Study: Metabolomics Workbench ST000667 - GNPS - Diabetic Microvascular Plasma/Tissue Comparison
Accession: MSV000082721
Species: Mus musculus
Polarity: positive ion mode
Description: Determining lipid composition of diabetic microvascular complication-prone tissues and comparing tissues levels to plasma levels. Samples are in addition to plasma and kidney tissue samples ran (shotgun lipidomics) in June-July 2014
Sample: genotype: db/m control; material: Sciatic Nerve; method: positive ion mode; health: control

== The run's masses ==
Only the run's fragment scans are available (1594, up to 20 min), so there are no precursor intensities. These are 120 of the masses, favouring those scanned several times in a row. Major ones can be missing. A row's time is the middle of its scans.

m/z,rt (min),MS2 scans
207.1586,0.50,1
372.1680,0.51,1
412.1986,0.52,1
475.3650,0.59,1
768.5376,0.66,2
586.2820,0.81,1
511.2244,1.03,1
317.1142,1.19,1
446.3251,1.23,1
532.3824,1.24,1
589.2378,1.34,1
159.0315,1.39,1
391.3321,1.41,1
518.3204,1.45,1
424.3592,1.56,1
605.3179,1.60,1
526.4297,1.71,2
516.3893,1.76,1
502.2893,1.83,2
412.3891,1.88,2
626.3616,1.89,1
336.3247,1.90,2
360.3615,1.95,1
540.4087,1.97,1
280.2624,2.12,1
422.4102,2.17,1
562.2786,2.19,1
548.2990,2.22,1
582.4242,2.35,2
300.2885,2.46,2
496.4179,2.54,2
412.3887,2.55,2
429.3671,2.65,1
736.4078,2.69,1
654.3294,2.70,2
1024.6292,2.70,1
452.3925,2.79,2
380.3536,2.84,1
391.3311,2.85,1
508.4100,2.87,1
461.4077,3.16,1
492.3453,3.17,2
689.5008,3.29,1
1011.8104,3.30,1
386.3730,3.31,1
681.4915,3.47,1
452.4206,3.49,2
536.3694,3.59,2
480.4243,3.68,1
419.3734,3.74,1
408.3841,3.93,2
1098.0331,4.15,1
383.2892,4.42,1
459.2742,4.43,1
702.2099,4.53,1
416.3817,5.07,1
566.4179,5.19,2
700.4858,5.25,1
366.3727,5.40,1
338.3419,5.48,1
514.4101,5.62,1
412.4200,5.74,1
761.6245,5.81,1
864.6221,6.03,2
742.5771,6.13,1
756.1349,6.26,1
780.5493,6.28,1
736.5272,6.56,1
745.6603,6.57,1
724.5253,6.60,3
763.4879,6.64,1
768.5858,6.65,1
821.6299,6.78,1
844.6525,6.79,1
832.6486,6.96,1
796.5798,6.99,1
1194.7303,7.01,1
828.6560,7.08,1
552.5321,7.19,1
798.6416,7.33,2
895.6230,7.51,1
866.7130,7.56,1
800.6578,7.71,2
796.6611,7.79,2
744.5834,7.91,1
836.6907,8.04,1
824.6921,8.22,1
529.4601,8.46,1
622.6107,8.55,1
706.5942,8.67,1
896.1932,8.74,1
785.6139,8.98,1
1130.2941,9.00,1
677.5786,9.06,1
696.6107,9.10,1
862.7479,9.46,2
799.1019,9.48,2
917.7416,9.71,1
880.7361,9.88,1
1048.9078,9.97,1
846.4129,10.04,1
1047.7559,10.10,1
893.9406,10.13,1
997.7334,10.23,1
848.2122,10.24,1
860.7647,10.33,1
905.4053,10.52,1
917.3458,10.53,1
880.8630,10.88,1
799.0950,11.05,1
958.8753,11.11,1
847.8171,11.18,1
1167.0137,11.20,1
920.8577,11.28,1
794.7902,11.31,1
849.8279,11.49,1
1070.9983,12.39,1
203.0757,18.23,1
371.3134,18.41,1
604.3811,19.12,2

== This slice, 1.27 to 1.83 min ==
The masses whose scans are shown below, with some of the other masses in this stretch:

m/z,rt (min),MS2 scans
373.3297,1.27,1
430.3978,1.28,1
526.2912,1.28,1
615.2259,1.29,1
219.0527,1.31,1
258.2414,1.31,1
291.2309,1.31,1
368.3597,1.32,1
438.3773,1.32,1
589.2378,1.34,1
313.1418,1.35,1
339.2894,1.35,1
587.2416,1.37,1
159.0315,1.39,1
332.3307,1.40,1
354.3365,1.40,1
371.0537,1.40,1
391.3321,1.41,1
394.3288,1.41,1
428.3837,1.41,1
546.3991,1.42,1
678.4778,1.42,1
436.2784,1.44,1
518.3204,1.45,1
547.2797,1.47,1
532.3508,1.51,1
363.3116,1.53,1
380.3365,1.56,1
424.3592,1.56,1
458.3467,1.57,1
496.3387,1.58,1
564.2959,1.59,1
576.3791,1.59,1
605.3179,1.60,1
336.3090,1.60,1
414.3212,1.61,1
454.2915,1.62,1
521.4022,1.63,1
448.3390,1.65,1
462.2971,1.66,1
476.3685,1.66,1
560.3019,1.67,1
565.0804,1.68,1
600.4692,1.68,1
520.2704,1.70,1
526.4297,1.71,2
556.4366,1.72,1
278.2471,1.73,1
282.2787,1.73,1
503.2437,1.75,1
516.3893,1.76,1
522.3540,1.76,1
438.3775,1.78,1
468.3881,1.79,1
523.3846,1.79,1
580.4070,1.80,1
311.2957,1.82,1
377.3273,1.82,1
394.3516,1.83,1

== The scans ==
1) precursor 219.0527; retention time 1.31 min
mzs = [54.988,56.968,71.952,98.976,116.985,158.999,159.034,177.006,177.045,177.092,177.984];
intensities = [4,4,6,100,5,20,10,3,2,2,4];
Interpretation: Reads as metal adduct ion. (p = 0.60)

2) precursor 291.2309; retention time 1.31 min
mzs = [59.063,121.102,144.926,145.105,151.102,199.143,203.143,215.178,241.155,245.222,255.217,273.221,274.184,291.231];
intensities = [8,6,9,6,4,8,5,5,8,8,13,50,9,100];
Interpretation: Ion formula C19H31O2+; adduct and structure open.

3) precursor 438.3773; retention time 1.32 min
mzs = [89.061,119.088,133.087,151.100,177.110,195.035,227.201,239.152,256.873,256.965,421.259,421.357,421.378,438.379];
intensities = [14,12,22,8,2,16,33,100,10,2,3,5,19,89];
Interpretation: Ion C23H52NO6+, likely [M+NH4]+ of C23H48O6; structure open.

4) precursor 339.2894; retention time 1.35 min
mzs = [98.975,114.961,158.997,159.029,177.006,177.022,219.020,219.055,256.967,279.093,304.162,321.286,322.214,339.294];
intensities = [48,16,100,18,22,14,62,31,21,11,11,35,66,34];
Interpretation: Tentative composition C21H39O3+. This scan alone may not settle the call. Much of the strong signal is not assigned to this ion.

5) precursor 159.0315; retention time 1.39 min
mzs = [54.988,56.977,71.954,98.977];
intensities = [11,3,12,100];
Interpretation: Reads as inorganic or metal-containing ion. (p = 0.80)

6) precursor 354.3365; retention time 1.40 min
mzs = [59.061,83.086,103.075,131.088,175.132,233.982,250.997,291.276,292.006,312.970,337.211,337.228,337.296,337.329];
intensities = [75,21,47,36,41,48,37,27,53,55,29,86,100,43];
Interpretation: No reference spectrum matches. No formula scored well. By mass alone: 83.086 C6H11+, 59.061 C2H7N2+.

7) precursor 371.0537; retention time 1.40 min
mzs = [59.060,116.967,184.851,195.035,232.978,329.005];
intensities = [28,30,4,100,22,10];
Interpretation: Reads as metal adduct ion. This scan alone may not settle the call. (p = 0.68)

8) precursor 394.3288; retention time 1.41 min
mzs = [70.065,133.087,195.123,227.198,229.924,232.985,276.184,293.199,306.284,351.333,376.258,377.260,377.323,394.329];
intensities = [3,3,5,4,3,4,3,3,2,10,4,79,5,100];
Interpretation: Tentative composition C22H45NNaO3+. This ion alone may not settle the call.

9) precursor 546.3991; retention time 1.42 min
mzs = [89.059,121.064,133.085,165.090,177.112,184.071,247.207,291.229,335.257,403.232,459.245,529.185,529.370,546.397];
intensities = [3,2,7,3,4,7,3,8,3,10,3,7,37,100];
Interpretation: Tentative composition C29H56NO8+. This scan alone may not settle the call.

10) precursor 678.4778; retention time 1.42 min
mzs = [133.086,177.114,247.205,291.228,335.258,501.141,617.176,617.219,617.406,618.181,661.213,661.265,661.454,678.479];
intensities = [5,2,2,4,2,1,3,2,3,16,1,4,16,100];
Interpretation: Tentative composition C35H68NO11+. This scan alone may not settle the call.

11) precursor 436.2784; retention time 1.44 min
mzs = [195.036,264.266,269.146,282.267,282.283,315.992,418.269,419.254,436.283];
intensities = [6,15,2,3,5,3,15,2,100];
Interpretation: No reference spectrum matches. No formula scored well. Mass differences fit NH3 to 419.254, H2O to 418.269.

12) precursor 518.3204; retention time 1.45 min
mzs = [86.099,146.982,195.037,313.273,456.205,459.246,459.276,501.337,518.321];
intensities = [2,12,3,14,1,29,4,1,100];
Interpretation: A weak lead: LPC 16:0, C24H50NO7P, [M+Na]+. (p = 0.62).
Fragment ions:
  518.321 C24H50NNaO7P+ (precursor)
  459.246 C21H41NaO7P+ loss of C3H9N
  313.273 C19H37O3+
  146.982 C2H5NaO4P+

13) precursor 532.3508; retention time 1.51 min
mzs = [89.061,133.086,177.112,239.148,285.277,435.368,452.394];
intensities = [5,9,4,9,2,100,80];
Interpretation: [M+NH4]+ of C24H50O9S; a weak lead is CCCCCCCCCCCCCCOCCOCCOCCOCCOCCOS(=O)(=O)O or something close to it. (p = 0.55).
Fragment ions:
  435.368 C24H51O6+ loss of H3NO3S
  133.086 C6H13O3+

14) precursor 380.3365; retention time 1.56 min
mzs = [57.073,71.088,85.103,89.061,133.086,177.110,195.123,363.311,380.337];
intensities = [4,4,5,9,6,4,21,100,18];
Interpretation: [M+NH4]+ of C20H42O5; probably 3,6,9,12-Tetraoxatetracosan-1-ol, CCCCCCCCCCCCOCCOCCOCCOCCO or a near isomer. (p = 0.75). Likely class: Organooxygen compounds.
Fragment ions:
  380.337 C20H46NO5+ (precursor)
  363.311 C20H43O5+ loss of NH3
  195.123 C8H19O5+

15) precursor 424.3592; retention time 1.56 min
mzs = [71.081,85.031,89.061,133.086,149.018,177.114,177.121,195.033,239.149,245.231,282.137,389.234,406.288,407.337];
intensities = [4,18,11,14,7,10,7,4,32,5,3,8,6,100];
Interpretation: [M+NH4]+ of C22H46O6; a weak lead is Laureth-5, CCCCCCCCCCCCOCCOCCOCCOCCOCCO or something close to it. This scan alone may not settle the call. (p = 0.64).
Candidates for C22H46O6 [M+NH4]+, with the chance of each:
  Laureth-5, CCCCCCCCCCCCOCCOCCOCCOCCOCCO 30%
  not listed 70%
Fragment ions:
  407.337 C22H47O6+ loss of NH3
  239.149 C10H23O6+

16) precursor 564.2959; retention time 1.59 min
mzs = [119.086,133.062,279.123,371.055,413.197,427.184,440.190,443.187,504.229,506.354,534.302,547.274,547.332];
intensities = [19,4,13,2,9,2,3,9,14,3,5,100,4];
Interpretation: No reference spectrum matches. No formula scored well. Mass differences fit NH3 to 547.274. By mass alone: 119.086 C9H11+.

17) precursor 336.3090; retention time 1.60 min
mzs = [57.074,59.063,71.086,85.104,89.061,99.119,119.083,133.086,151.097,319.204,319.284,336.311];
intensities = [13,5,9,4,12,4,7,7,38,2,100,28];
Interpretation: [M+NH4]+ of C18H38O4; a weak lead is Triethylene Glycol Monododecyl Ether, CCCCCCCCCCCCOCCOCCOCCO or something close to it. (p = 0.65). Likely class: Organooxygen compounds.
Fragment ions:
  336.311 C18H42NO4+ (precursor)
  319.284 C18H39O4+ loss of NH3
  151.097 C6H15O4+
  71.086 C5H11+

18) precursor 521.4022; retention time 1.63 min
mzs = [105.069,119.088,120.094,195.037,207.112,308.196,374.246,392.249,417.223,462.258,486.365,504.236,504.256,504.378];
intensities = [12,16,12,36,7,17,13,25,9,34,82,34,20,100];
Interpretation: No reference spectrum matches. Candidate ion formulas, none certain: C27H54N4NaO4+, score 0.19. Mass differences fit NH3 to 504.378.

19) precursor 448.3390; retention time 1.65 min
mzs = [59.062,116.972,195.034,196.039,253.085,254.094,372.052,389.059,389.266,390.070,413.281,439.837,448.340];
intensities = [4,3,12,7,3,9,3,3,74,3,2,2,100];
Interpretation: A weak lead: CAR 18:1, C25H47NO4, [M+Na]+. (p = 0.62).
Fragment ions:
  448.340 C25H47NNaO4+ (precursor)
  389.266 C22H38NaO4+ loss of C3H9N

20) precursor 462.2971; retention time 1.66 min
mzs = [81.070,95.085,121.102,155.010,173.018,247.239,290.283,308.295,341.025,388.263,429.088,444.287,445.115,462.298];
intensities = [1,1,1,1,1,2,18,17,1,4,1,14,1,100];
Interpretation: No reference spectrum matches. Candidate ion formulas, none certain: C23H45NO6P+, score 0.84. If right, neutral C23H44NO6P, [M+H]+. If C23H45NO6P+: fragments: 444.287 C23H43NO5P+, 388.263 C20H39NO4P+, 308.295 C20H38NO+, 290.283 C20H36N+, 155.010 C3H8O5P+, 95.085 C7H11+. Mass differences fit H2O to 444.287.

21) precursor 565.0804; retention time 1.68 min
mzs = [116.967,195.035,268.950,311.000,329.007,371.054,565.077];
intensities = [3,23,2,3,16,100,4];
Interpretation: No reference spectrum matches. Candidate ion formulas, none certain: C27H22N2O8PS+, score 0.10.

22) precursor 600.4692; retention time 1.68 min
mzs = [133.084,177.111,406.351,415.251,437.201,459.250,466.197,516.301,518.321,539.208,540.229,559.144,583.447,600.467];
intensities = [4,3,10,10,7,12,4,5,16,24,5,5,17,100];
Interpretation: Tentative composition C30H66NO10+. This scan alone may not settle the call.

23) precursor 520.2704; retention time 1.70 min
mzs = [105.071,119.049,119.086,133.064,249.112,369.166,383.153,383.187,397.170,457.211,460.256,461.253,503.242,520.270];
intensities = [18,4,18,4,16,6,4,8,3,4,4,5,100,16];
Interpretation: Tentative composition C31H38NO6+. (p = 0.58).
Fragment ions:
  520.270 C31H38NO6+ (precursor)
  503.242 C31H35O6+ loss of NH3
  383.187 C23H27O5+
  249.112 C14H17O4+
  133.064 C9H9O+
  119.086 C9H11+
  105.071 C8H9+

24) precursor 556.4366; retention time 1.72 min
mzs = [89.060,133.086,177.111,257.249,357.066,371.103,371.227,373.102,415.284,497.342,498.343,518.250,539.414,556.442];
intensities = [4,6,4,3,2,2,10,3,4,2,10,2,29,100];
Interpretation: [M+NH4]+ of C28H58O9; a weak lead is Octaethylene glycol monododecyl ether, CCCCCCCCCCCCOCCOCCOCCOCCOCCOCCOCCOCCO or something close to it. (p = 0.70). Likely class: Organooxygen compounds.
Fragment ions:
  556.442 C28H62NO9+ (precursor)
  539.414 C28H59O9+ loss of NH3
  371.227 C16H35O9+
  257.249 C16H33O2+
  133.086 C6H13O3+
  89.060 C4H9O2+

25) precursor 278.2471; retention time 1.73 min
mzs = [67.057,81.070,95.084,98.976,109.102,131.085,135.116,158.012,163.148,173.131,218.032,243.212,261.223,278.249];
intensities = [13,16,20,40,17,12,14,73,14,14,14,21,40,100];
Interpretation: Tentative composition C18H32NO+.

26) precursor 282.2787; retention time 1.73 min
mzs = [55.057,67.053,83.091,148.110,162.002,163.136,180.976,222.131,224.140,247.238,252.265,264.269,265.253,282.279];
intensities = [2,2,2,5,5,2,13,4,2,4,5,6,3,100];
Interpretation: Tentative composition C18H36NO+.

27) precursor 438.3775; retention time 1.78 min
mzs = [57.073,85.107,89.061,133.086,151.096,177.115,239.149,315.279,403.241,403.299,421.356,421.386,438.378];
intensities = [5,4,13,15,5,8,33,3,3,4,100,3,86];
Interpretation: Ion formula C23H52NO6+; adduct and structure open. This scan alone may not settle the call.

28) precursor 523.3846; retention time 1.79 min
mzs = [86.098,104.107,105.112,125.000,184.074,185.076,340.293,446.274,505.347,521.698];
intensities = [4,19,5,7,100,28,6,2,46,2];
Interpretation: Tentative composition C26H56N2O6P+. This ion alone may not settle the call. (p = 0.75).
Fragment ions:
  184.074 C5H15NO4P+
  125.000 C2H6O4P+
  104.107 C5H14NO+

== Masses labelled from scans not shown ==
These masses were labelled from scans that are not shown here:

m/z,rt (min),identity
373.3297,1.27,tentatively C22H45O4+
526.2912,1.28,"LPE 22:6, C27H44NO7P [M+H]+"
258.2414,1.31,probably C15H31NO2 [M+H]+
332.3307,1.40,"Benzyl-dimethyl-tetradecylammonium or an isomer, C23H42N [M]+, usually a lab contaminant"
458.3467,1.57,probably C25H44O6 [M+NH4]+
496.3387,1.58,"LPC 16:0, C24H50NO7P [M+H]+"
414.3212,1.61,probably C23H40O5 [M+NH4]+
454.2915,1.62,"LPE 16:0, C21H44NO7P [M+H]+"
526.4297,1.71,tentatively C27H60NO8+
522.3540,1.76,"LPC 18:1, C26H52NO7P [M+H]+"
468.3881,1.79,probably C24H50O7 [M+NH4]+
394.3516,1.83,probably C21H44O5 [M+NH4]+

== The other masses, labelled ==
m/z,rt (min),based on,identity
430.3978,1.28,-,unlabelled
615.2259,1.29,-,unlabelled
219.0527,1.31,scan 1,probably a metal adduct ion
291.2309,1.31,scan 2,probably C19H31O2+
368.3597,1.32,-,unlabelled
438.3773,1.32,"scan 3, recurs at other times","probably C23H48O6 [M+NH4]+ (perhaps background, or a peak's tail)"
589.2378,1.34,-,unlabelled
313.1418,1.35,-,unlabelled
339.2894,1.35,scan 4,tentatively C21H39O3+ (the spectrum may be mixed)
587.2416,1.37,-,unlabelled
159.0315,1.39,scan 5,probably an inorganic or metal-containing ion
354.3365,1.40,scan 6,unlabelled
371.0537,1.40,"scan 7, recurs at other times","probably a metal adduct ion (perhaps background, or a peak's tail)"
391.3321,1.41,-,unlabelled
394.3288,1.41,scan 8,tentatively C22H45NNaO3+
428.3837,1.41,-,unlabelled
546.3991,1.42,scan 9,tentatively C29H56NO8+
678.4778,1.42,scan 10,tentatively C35H68NO11+
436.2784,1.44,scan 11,unlabelled
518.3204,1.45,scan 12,"tentatively LPC 16:0, C24H50NO7P [M+Na]+"
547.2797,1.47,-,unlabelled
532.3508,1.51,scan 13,"tentatively CCCCCCCCCCCCCCOCCOCCOCCOCCOCCOS(=O)(=O)O or an isomer, C24H50O9S [M+NH4]+, usually a lab contaminant"
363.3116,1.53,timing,"probably [M+H]+ of the molecule that gives 380.3365 (likely 3,6,9,12-Tetraoxatetracosan-1-ol or an isomer), usually a lab contaminant"
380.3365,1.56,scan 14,"likely 3,6,9,12-Tetraoxatetracosan-1-ol or an isomer, C20H42O5 [M+NH4]+, usually a lab contaminant"
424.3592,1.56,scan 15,"tentatively Laureth-5 or an isomer, C22H46O6 [M+NH4]+, usually a lab contaminant"
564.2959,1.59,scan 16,unlabelled
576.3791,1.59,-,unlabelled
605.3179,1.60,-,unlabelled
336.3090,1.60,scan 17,"tentatively Triethylene Glycol Monododecyl Ether or an isomer, C18H38O4 [M+NH4]+, usually a lab contaminant"
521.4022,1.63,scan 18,unlabelled
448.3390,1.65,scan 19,"tentatively CAR 18:1, C25H47NO4 [M+Na]+"
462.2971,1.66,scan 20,unlabelled
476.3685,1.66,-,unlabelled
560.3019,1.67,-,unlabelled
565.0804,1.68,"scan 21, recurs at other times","unlabelled (perhaps background, or a peak's tail)"
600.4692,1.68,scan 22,tentatively C30H66NO10+
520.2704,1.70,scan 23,tentatively C31H38NO6+
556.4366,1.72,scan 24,"tentatively Octaethylene glycol monododecyl ether or an isomer, C28H58O9 [M+NH4]+, usually a lab contaminant"
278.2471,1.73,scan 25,tentatively C18H32NO+
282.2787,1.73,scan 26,tentatively C18H36NO+
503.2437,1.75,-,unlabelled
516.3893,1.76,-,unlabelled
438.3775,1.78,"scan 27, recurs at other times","probably C23H52NO6+ (perhaps background, or a peak's tail)"
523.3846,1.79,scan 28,tentatively C26H56N2O6P+
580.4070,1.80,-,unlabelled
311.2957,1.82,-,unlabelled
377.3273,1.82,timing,probably [M+H]+ of the molecule that gives 394.3516 (C21H44O5)

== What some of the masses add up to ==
- At 1.56 min, 2 masses probably come from one molecule, likely 3,6,9,12-Tetraoxatetracosan-1-ol or an isomer (C20H42O5), usually a lab contaminant: 380.3365 [M+NH4]+ and 363.3116 [M+H]+.
- At 1.83 min, 2 masses probably come from one molecule, C21H44O5: 394.3516 [M+NH4]+ and 377.3273 [M+H]+.